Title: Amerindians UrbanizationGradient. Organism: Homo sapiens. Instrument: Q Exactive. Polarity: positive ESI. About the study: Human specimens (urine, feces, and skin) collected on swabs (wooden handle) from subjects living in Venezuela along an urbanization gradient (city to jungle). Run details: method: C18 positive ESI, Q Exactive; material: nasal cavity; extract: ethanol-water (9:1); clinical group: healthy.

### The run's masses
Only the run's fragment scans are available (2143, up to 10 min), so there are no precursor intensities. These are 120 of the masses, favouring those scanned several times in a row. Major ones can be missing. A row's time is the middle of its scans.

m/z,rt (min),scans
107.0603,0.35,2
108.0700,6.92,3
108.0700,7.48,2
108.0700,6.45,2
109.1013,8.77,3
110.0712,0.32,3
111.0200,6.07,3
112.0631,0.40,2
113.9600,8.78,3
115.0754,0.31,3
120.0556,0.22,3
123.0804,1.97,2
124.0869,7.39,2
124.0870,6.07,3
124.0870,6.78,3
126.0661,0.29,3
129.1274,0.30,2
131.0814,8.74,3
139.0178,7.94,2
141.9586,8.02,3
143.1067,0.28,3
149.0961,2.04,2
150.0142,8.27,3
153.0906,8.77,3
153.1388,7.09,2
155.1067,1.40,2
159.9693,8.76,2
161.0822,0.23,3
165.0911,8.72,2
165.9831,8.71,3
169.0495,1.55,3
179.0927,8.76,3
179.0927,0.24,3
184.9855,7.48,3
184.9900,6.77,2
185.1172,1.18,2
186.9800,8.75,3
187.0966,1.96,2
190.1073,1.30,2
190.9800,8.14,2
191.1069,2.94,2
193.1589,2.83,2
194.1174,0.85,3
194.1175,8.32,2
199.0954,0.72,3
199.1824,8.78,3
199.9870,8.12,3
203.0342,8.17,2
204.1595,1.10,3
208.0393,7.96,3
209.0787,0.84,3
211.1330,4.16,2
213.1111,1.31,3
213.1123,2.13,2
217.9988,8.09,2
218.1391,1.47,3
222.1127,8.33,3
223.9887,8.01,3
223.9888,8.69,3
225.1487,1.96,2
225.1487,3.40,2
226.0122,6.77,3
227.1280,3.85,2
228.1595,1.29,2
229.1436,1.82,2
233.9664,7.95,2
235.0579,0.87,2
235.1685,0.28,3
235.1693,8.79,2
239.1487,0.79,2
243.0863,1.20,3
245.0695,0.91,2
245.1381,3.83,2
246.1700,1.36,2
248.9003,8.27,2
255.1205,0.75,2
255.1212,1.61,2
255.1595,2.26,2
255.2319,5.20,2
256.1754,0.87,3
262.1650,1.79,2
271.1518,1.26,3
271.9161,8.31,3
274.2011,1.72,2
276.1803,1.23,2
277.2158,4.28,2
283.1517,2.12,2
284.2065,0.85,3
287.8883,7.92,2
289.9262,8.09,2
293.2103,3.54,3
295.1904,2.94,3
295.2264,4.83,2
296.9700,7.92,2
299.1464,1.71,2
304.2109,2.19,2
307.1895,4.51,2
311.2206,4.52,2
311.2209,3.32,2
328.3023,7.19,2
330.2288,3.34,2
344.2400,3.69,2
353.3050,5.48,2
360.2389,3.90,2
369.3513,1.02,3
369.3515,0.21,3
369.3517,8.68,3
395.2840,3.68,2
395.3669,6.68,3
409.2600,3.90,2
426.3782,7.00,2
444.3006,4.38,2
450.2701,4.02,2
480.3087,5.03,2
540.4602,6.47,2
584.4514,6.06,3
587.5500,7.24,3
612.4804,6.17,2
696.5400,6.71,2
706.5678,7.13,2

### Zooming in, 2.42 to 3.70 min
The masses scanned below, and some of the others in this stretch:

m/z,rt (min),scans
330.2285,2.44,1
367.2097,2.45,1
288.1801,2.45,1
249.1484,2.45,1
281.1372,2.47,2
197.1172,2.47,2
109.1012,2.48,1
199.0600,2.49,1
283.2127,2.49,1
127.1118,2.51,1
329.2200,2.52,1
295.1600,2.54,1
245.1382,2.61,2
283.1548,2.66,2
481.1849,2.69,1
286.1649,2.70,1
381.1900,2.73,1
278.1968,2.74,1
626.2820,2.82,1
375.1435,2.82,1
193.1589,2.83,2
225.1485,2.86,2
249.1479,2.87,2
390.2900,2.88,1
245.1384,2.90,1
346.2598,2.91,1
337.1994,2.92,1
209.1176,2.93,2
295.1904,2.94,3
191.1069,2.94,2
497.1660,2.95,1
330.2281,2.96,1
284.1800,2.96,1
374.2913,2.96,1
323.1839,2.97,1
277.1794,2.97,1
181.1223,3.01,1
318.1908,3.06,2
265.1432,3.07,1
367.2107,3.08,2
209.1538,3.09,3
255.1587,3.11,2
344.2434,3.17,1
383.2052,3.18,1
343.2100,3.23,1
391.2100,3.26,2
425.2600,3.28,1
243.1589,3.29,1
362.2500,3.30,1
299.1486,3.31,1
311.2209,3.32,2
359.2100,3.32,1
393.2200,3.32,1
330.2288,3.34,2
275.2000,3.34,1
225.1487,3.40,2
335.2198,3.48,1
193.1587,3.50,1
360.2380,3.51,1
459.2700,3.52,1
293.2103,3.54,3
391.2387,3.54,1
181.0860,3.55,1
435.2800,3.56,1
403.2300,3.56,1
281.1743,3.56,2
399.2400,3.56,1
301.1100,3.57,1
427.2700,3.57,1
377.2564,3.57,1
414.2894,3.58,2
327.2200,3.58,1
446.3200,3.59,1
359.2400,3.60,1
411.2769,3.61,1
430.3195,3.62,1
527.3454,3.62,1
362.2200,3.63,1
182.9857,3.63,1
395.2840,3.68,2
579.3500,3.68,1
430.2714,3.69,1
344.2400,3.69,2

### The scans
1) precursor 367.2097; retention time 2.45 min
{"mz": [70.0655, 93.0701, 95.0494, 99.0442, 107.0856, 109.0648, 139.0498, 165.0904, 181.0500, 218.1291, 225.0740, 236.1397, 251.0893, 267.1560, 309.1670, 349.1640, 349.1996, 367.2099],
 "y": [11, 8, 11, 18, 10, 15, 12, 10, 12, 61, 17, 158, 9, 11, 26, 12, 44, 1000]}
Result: Tentatively delta14-9-PhytoF, CCC(O)C=CC(O)C1CC(O)C(CCCCCCCC(=O)O)O1 or a related isomer (C18H32O6, [M+Na]+). Confidence 0.55.
Ranked candidates for C18H32O6 [M+Na]+:
  delta14-9-PhytoF, CCC(O)C=CC(O)C1CC(O)C(CCCCCCCC(=O)O)O1 0.14
  delta10-13-PhytoF, CCC1OC(C(O)C=CC(O)CCCCCCCC(=O)O)CC1O 0.06
  delta14-10-PhytoF, CCC(O)C=CC1OC(C(O)CCCCCCCC(=O)O)CC1O 0.06
  FA 18:2+4O, CCC(O)C1CC(O)C(C=CC(O)CCCCCCCC(=O)O)O1 0.06
  CCC(O)C1CC(O)C(CC=CCC(O)CCCCCC(=O)O)O1 0.05
  something else 0.63
Peak formulas, by exact mass:
  367.2099 precursor
  349.1996 C18H30NaO5+ (loss of H2O)
  309.1670 C15H26NaO5+ (loss of C3H6O)
  267.1560 C13H24NaO4+ (loss of C5H8O2)
  251.0893 C11H16NaO5+ (loss of C7H16O)
  225.0740 C9H14NaO5+ (loss of C9H18O)
  181.0500 C9H9O4+
  165.0904 C10H13O2+
  109.0648 C7H9O+
  107.0856 C8H11+
  99.0442 C5H7O2+
  95.0494 C6H7O+
  93.0701 C7H9+

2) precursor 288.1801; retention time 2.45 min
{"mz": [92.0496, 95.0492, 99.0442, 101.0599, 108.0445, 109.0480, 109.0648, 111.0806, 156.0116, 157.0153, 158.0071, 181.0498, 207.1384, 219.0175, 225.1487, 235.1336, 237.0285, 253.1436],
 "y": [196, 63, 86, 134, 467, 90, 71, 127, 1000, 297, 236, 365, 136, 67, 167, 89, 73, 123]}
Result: Best ion formula, uncertain: C14H26NO5+. This scan alone may not settle the call.

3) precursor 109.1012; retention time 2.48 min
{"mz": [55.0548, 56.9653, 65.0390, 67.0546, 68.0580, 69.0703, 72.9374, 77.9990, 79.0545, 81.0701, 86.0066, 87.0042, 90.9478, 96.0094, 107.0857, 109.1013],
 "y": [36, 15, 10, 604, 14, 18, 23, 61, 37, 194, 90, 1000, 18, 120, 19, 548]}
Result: Composition C8H13+; not identified further.

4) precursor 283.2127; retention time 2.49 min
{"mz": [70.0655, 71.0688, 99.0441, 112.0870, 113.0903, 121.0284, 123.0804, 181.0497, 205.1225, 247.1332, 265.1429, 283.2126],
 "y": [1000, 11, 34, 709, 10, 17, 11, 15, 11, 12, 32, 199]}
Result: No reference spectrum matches. Tentative formulas, best first: C14H27N4O2+, score 0.62. The first would be C14H26N4O2 as [M+H]+. Assuming C14H27N4O2+: fragments: 112.0870 C5H10N3+, 70.0655 C4H8N+.

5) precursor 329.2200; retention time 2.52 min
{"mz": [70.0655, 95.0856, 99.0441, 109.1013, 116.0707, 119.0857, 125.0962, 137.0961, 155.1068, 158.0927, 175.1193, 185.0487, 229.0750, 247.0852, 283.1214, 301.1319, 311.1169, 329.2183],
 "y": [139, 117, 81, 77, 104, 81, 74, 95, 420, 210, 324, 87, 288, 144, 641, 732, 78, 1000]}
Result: Best ion formula, uncertain: C15H29N4O4+.

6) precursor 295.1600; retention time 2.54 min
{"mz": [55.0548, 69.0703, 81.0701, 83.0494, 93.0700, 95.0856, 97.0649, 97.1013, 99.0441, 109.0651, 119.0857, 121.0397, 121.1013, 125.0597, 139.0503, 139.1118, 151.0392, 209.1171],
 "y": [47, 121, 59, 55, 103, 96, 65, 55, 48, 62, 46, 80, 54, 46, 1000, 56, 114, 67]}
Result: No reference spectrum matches. No formula scored well. Low-mass fragments fit 95.0856 C7H11+, 93.0700 C7H9+, 83.0494 C5H7O+, 81.0701 C6H9+, 69.0703 C5H9+.

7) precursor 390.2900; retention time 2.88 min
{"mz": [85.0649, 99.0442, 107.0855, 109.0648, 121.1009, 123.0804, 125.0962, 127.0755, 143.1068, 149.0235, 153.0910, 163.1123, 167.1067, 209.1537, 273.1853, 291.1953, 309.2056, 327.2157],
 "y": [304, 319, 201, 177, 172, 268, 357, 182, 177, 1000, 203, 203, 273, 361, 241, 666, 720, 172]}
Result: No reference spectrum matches. No formula scored well. Low-mass fragments fit 163.1123 C11H15O+, 107.0855 C8H11+.

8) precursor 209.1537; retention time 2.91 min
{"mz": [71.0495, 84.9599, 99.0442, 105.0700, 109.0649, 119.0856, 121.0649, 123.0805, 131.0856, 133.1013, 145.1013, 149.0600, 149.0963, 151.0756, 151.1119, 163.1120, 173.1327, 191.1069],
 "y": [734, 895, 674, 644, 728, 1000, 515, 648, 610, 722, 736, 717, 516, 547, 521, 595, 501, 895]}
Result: C13H21O2+; most likely C13H20O2 as [M+H]+. No structure assigned. Confidence 0.75.
Ranked candidates for C13H20O2 [M+H]+:
  CC(=O)C=CC12OC1(C)CCCC2(C)C 0.04
  CC(=O)C=CC1C(C)=CC(O)CC1(C)C 0.04
  CC(=O)C=CC1C(C)=CCC(O)C1(C)C 0.04
  something else 0.88
Peak formulas, by exact mass:
  173.1327 C13H17+ (loss of 2 H2O)
  163.1120 C11H15O+ (loss of C2H6O)
  151.1119 C10H15O+ (loss of C3H6O)
  151.0756 C9H11O2+ (loss of C4H10)
  149.0963 C10H13O+ (loss of C3H8O)
  145.1013 C11H13+
  131.0856 C10H11+
  121.0649 C8H9O+ (loss of C5H12O)
  119.0856 C9H11+ (loss of C4H10O2)
  109.0649 C7H9O+ (loss of C6H12O)
  105.0700 C8H9+ (loss of C5H12O2)
  99.0442 C5H7O2+ (loss of C8H14)
  71.0495 C4H7O+ (loss of C9H14O)

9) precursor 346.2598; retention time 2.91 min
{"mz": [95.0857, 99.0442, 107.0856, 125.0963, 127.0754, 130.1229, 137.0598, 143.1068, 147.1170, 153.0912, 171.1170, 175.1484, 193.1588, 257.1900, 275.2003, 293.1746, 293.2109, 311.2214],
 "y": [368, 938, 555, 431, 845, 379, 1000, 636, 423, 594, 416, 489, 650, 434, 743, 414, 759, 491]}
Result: Best ion formula, uncertain: C18H36NO5+. Confidence 0.88.
Peak formulas, by exact mass:
  311.2214 C18H31O4+ (loss of H2O + NH3)
  293.2109 C18H29O3+ (loss of 2 H2O + NH3)
  275.2003 C18H27O2+
  257.1900 C18H25O+
  175.1484 C13H19+
  171.1170 C13H15+
  153.0912 C9H13O2+
  147.1170 C11H15+
  143.1068 C8H15O2+
  137.0598 C8H9O2+
  127.0754 C7H11O2+
  107.0856 C8H11+
  99.0442 C5H7O2+
  95.0857 C7H11+

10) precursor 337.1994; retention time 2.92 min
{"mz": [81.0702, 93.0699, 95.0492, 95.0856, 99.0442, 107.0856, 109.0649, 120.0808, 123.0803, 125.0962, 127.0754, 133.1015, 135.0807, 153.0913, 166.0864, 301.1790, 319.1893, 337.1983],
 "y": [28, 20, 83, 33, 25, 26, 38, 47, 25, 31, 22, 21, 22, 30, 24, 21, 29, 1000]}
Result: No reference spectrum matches. No formula scored well. Neutral losses: H2O to 319.1893, 2 H2O to 301.1790. Low-mass fragments fit 135.0807 C9H11O+, 120.0808 C8H10N+, 107.0856 C8H11+, 95.0856 C7H11+, 93.0699 C7H9+, 81.0702 C6H9+.

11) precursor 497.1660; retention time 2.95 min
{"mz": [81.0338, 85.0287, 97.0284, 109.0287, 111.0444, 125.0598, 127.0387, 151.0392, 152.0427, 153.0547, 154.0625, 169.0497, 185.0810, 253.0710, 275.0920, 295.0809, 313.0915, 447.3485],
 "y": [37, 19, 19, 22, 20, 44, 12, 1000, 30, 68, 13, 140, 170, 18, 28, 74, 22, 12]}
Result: Tentatively COc1cc(C(=O)OCC2OC(Oc3cc(OC)c(OC)c(OC)c3)C(O)C(O)C2O)ccc1O or a related isomer (C23H28O12, [M+H]+). Confidence 0.53.
Peak formulas, by exact mass:
  295.0809 C14H15O7+
  185.0810 C9H13O4+
  169.0497 C8H9O4+
  153.0547 C8H9O3+
  151.0392 C8H7O3+
  125.0598 C7H9O2+

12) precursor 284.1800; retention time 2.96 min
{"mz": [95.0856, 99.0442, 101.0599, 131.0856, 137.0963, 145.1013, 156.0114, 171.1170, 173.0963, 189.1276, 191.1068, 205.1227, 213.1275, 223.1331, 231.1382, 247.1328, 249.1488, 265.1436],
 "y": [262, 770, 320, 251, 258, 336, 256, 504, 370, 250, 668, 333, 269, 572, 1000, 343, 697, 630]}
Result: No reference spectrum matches. No formula scored well. Low-mass fragments fit 95.0856 C7H11+.

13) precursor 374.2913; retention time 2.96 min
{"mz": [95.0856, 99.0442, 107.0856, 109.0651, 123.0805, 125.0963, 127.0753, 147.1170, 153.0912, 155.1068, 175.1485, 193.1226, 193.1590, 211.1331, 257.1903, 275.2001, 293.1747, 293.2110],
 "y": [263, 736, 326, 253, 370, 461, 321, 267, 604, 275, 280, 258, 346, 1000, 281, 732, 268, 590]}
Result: Best ion formula, uncertain: C20H40NO5+. The call may need more than this one scan. Confidence 0.50.
Peak formulas, by exact mass:
  293.2110 C18H29O3+
  275.2001 C18H27O2+
  257.1903 C18H25O+
  193.1590 C13H21O+
  193.1226 C12H17O2+
  175.1485 C13H19+
  155.1068 C9H15O2+
  153.0912 C9H13O2+
  147.1170 C11H15+
  127.0753 C7H11O2+
  109.0651 C7H9O+
  107.0856 C8H11+
  99.0442 C5H7O2+
  95.0856 C7H11+

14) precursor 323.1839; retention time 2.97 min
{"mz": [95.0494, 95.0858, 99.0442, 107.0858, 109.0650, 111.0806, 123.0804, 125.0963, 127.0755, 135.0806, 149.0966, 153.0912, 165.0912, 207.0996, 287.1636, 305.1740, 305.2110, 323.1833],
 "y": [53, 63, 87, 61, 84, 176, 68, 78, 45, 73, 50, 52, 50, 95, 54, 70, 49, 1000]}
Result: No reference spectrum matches. Tentative formulas, best first: C16H28NaO5+, score 0.09. Neutral losses: H2O to 305.1740, 2 H2O to 287.1636. Low-mass fragments fit 149.0966 C10H13O+, 107.0858 C8H11+, 95.0858 C7H11+, 95.0494 C6H7O+.

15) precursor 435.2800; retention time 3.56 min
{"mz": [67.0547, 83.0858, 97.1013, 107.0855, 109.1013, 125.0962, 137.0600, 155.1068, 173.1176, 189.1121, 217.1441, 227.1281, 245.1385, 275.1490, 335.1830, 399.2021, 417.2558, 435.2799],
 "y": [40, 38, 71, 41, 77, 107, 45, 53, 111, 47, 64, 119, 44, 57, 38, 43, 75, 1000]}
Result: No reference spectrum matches. No formula scored well. Low-mass fragments fit 109.1013 C8H13+, 107.0855 C8H11+, 97.1013 C7H13+, 83.0858 C6H11+, 67.0547 C5H7+.

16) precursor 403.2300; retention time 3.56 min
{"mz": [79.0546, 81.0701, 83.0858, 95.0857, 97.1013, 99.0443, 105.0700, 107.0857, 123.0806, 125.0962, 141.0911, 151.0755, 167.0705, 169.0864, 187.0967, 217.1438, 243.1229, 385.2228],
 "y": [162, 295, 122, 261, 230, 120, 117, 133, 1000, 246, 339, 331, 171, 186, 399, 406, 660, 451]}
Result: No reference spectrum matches. No formula scored well. Low-mass fragments fit 107.0857 C8H11+, 105.0700 C8H9+, 99.0443 C5H7O2+, 97.1013 C7H13+, 95.0857 C7H11+, 83.0858 C6H11+, 81.0701 C6H9+, 79.0546 C6H7+.

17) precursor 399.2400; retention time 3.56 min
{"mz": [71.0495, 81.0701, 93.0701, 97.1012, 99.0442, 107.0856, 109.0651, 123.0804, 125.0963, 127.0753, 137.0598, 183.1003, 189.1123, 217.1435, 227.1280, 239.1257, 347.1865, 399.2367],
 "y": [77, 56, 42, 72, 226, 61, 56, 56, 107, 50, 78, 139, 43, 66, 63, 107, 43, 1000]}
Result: C21H35O7+; most likely C21H34O7 as [M+H]+. No structure assigned. Confidence 0.70.
Peak formulas, by exact mass:
  399.2367 precursor
  347.1865 C20H27O5+
  227.1280 C12H19O4+ (loss of C9H16O3)
  217.1435 C11H21O4+ (loss of C10H14O3)
  189.1123 C9H17O4+
  137.0598 C8H9O2+
  127.0753 C7H11O2+
  109.0651 C7H9O+
  107.0856 C8H11+
  99.0442 C5H7O2+
  97.1012 C7H13+
  93.0701 C7H9+
  81.0701 C6H9+
  71.0495 C4H7O+

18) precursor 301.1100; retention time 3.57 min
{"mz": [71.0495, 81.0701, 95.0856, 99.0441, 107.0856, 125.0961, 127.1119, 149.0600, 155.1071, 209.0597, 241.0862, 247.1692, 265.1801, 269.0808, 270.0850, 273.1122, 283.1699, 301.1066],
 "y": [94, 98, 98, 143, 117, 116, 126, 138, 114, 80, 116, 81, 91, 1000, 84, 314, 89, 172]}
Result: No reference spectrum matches. No formula scored well. Low-mass fragments fit 155.1071 C9H15O2+, 107.0856 C8H11+, 95.0856 C7H11+, 81.0701 C6H9+, 71.0495 C4H7O+.

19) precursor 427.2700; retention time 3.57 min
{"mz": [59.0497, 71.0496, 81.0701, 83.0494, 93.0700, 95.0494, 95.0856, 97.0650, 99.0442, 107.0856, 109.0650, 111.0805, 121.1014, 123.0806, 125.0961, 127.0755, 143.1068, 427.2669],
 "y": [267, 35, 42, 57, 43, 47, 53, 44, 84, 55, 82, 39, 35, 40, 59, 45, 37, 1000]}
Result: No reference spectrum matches. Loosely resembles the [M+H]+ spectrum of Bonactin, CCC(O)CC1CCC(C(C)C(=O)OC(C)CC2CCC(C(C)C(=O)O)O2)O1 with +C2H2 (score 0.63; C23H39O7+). Tentative formulas, best first: C23H39O7+, score 0.70. Assuming C23H39O7+: fragments: 143.1068 C8H15O2+, 127.0755 C7H11O2+, 111.0805 C7H11O+, 109.0650 C7H9O+, 107.0856 C8H11+, 99.0442 C5H7O2+, 97.0650 C6H9O+, 95.0856 C7H11+, 95.0494 C6H7O+, 93.0700 C7H9+, 83.0494 C5H7O+, 81.0701 C6H9+, 71.0496 C4H7O+, 59.0497 C3H7O+.

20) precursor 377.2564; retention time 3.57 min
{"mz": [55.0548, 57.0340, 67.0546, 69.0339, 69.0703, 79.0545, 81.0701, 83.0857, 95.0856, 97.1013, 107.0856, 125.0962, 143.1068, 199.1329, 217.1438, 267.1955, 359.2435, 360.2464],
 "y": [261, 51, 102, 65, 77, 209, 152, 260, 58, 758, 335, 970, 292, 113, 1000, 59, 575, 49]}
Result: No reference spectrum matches. Tentative formulas, best first: C20H33N4O3+, score 0.49. Low-mass fragments fit 107.0856 C8H11+, 97.1013 C7H13+, 95.0856 C7H11+, 83.0857 C6H11+, 81.0701 C6H9+, 79.0545 C6H7+, 69.0703 C5H9+, 69.0339 C4H5O+, 67.0546 C5H7+, 57.0340 C3H5O+, 55.0548 C4H7+.

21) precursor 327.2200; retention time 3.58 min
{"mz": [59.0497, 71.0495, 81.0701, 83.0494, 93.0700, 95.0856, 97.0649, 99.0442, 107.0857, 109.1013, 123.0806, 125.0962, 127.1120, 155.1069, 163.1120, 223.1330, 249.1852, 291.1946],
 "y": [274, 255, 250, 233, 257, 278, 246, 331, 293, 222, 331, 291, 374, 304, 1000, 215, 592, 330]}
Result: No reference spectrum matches. Tentative formulas, best first: C17H32N2O2P+, score 0.10. Low-mass fragments fit 109.1013 C8H13+, 107.0857 C8H11+, 95.0856 C7H11+, 93.0700 C7H9+, 83.0494 C5H7O+, 81.0701 C6H9+, 71.0495 C4H7O+, 59.0497 C3H7O+.

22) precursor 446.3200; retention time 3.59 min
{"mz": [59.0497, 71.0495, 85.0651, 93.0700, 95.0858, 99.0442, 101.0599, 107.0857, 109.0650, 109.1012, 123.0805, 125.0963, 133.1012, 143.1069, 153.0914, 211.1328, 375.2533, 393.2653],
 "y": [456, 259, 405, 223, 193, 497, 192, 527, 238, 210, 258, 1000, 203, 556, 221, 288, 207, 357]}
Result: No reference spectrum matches. No formula scored well. Low-mass fragments fit 109.1012 C8H13+, 109.0650 C7H9O+, 107.0857 C8H11+, 95.0858 C7H11+, 93.0700 C7H9+, 85.0651 C5H9O+, 71.0495 C4H7O+, 59.0497 C3H7O+.

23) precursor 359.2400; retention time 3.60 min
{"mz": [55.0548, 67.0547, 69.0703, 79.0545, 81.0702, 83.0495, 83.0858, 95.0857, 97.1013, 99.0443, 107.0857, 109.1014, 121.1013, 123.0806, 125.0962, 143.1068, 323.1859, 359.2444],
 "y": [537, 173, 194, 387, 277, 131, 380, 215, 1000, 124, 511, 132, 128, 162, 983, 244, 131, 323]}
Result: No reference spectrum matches. No formula scored well. Low-mass fragments fit 109.1014 C8H13+, 107.0857 C8H11+, 99.0443 C5H7O2+, 97.1013 C7H13+, 95.0857 C7H11+, 83.0858 C6H11+, 83.0495 C5H7O+, 81.0702 C6H9+, 79.0545 C6H7+, 69.0703 C5H9+, 67.0547 C5H7+, 55.0548 C4H7+.

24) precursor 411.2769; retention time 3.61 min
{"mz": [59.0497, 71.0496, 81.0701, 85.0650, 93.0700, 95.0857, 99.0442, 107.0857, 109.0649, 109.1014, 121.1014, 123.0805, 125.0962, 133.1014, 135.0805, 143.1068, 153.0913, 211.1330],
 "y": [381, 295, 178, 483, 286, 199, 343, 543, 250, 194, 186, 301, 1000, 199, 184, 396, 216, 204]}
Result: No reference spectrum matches. No formula scored well. Low-mass fragments fit 109.1014 C8H13+, 107.0857 C8H11+, 95.0857 C7H11+, 93.0700 C7H9+, 85.0650 C5H9O+, 81.0701 C6H9+, 71.0496 C4H7O+, 59.0497 C3H7O+.

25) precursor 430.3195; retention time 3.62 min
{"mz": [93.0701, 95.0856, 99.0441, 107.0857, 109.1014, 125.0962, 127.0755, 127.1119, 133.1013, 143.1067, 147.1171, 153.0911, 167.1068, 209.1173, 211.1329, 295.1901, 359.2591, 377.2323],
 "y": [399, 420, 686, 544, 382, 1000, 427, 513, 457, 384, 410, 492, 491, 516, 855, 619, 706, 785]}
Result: C23H44NO6+; most likely C23H40O6 as [M+NH4]+. No structure assigned. Confidence 0.81.
Peak formulas, by exact mass:
  359.2591 C23H35O3+
  211.1329 C12H19O3+
  209.1173 C12H17O3+
  167.1068 C10H15O2+
  153.0911 C9H13O2+
  147.1171 C11H15+
  143.1067 C8H15O2+
  127.1119 C8H15O+
  127.0755 C7H11O2+
  109.1014 C8H13+
  107.0857 C8H11+
  99.0441 C5H7O2+
  95.0856 C7H11+
  93.0701 C7H9+

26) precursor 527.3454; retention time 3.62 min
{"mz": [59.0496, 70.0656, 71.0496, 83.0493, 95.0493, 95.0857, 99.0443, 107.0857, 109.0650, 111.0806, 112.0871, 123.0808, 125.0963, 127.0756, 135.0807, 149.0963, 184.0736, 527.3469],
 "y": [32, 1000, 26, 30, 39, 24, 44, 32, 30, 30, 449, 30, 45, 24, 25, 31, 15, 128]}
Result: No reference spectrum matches. Tentative formulas, best first: C26H47N4O7+, score 0.31. Low-mass fragments fit 70.0656 C4H8N+.

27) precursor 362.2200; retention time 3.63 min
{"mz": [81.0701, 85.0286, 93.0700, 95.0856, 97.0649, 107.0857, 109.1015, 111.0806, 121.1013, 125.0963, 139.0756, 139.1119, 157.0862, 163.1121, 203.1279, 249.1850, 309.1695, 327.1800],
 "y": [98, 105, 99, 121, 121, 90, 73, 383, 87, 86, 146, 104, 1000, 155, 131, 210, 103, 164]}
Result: Best ion formula, uncertain: C17H32NO7+. Confidence 0.54.
Ranked candidates for C17H28O7 [M+NH4]+:
  Monic acid A, CC(=CC(=O)O)CC1OCC(CC2OC2C(C)C(C)O)C(O)C1O 0.16
  something else 0.84
Peak formulas, by exact mass:
  327.1800 C17H27O6+ (loss of H2O + NH3)
  309.1695 C17H25O5+ (loss of 2 H2O + NH3)
  249.1850 C16H25O2+
  203.1279 C10H19O4+ (loss of C7H13NO3)
  163.1121 C11H15O+
  157.0862 C8H13O3+
  139.1119 C9H15O+
  139.0756 C8H11O2+
  111.0806 C7H11O+
  109.1015 C8H13+
  107.0857 C8H11+
  97.0649 C6H9O+
  95.0856 C7H11+
  93.0700 C7H9+
  85.0286 C4H5O2+
  81.0701 C6H9+

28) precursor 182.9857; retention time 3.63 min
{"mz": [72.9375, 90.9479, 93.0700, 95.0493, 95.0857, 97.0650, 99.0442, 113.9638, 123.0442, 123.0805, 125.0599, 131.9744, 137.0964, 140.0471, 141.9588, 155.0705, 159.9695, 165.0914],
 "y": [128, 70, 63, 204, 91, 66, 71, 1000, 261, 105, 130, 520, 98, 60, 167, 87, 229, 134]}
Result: Likely iron adduct ion: FeC5H7N2O2+. This scan alone may not settle the call. Confidence 0.89.

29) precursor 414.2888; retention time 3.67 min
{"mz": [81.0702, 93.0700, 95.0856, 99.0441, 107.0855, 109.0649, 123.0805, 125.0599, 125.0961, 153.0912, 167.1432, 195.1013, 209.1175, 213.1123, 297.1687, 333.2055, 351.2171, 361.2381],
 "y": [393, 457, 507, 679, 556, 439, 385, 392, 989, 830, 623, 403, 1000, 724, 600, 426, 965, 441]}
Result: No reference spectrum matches. No formula scored well. Low-mass fragments fit 107.0855 C8H11+, 95.0856 C7H11+, 93.0700 C7H9+, 81.0702 C6H9+.

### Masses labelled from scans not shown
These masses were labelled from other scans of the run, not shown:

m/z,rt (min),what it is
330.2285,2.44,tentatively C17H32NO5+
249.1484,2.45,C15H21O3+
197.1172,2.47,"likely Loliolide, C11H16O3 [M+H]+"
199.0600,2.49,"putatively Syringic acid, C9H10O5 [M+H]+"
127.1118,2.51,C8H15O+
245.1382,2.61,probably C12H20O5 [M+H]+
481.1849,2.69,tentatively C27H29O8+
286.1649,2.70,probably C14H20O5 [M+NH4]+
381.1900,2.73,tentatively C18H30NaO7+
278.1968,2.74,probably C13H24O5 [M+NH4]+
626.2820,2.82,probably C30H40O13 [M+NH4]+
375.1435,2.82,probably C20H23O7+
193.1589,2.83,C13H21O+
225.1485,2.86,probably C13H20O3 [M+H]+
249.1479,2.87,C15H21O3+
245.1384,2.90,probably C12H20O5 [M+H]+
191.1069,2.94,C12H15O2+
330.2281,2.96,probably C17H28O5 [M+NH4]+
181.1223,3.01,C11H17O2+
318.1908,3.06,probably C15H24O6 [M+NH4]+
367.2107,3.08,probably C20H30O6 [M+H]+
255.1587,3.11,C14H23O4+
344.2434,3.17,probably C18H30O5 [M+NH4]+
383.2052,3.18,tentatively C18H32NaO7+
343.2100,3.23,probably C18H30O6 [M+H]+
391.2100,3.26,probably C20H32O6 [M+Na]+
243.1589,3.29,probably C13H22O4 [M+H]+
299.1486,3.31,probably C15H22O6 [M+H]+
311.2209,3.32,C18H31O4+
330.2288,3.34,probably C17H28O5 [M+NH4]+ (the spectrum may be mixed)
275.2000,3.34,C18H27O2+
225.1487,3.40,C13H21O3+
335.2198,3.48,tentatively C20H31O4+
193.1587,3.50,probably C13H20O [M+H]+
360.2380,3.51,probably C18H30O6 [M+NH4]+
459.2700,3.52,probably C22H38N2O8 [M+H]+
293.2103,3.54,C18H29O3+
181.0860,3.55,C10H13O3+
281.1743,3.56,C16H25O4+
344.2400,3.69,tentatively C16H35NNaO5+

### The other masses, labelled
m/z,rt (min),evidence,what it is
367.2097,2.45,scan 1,"tentatively delta14-9-PhytoF or an isomer, C18H32O6 [M+Na]+"
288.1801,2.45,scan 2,tentatively C14H26NO5+
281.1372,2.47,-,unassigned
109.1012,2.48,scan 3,probably C8H13+
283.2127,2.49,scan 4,unassigned
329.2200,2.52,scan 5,tentatively C15H29N4O4+
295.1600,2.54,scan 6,unassigned
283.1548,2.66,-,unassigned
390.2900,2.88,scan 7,unassigned
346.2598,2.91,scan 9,tentatively C18H36NO5+
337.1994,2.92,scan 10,unassigned
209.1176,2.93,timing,probably [M+H-2H2O]+ of the molecule that gives 245.1384 (C12H20O5)
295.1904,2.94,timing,probably [M+H-H2O]+ of the molecule that gives 330.2281 (C17H28O5)
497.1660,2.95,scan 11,"tentatively COc1cc(C(=O)OCC2OC(Oc3cc(OC)c(OC)c(OC)c3)C(O)C(O)C2O)ccc1O or an isomer, C23H28O12 [M+H]+"
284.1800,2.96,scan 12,unassigned
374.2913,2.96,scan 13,tentatively C20H40NO5+
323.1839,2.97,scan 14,unassigned
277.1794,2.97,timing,probably [M+H-2H2O]+ of the molecule that gives 330.2281 (C17H28O5)
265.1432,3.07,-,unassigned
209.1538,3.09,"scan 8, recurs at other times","probably C13H20O2 [M+H]+ (perhaps background, or a peak's tail)"
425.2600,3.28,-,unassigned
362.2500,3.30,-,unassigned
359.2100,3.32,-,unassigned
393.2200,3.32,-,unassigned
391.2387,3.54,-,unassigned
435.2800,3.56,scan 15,unassigned
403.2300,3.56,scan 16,unassigned
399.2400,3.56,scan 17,probably C21H34O7 [M+H]+
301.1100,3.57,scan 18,unassigned
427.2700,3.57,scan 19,unassigned
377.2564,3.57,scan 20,unassigned
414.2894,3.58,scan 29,unassigned
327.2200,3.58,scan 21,unassigned
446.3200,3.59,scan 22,unassigned
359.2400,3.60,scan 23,unassigned
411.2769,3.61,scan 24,unassigned
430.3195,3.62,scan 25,probably C23H40O6 [M+NH4]+
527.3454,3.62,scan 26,unassigned
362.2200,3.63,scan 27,tentatively C17H32NO7+
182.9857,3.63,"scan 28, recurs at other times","probably an iron adduct ion (perhaps background, or a peak's tail)"
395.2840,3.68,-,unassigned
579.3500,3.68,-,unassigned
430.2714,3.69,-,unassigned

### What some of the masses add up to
- At 2.90 min, 2 masses probably come from one molecule, C12H20O5: 245.1384 [M+H]+ and 209.1176 [M+H-2H2O]+.
- At 2.96 min, 3 masses probably come from one molecule, C17H28O5: 330.2281 [M+NH4]+, 295.1904 [M+H-H2O]+ and 277.1794 [M+H-2H2O]+.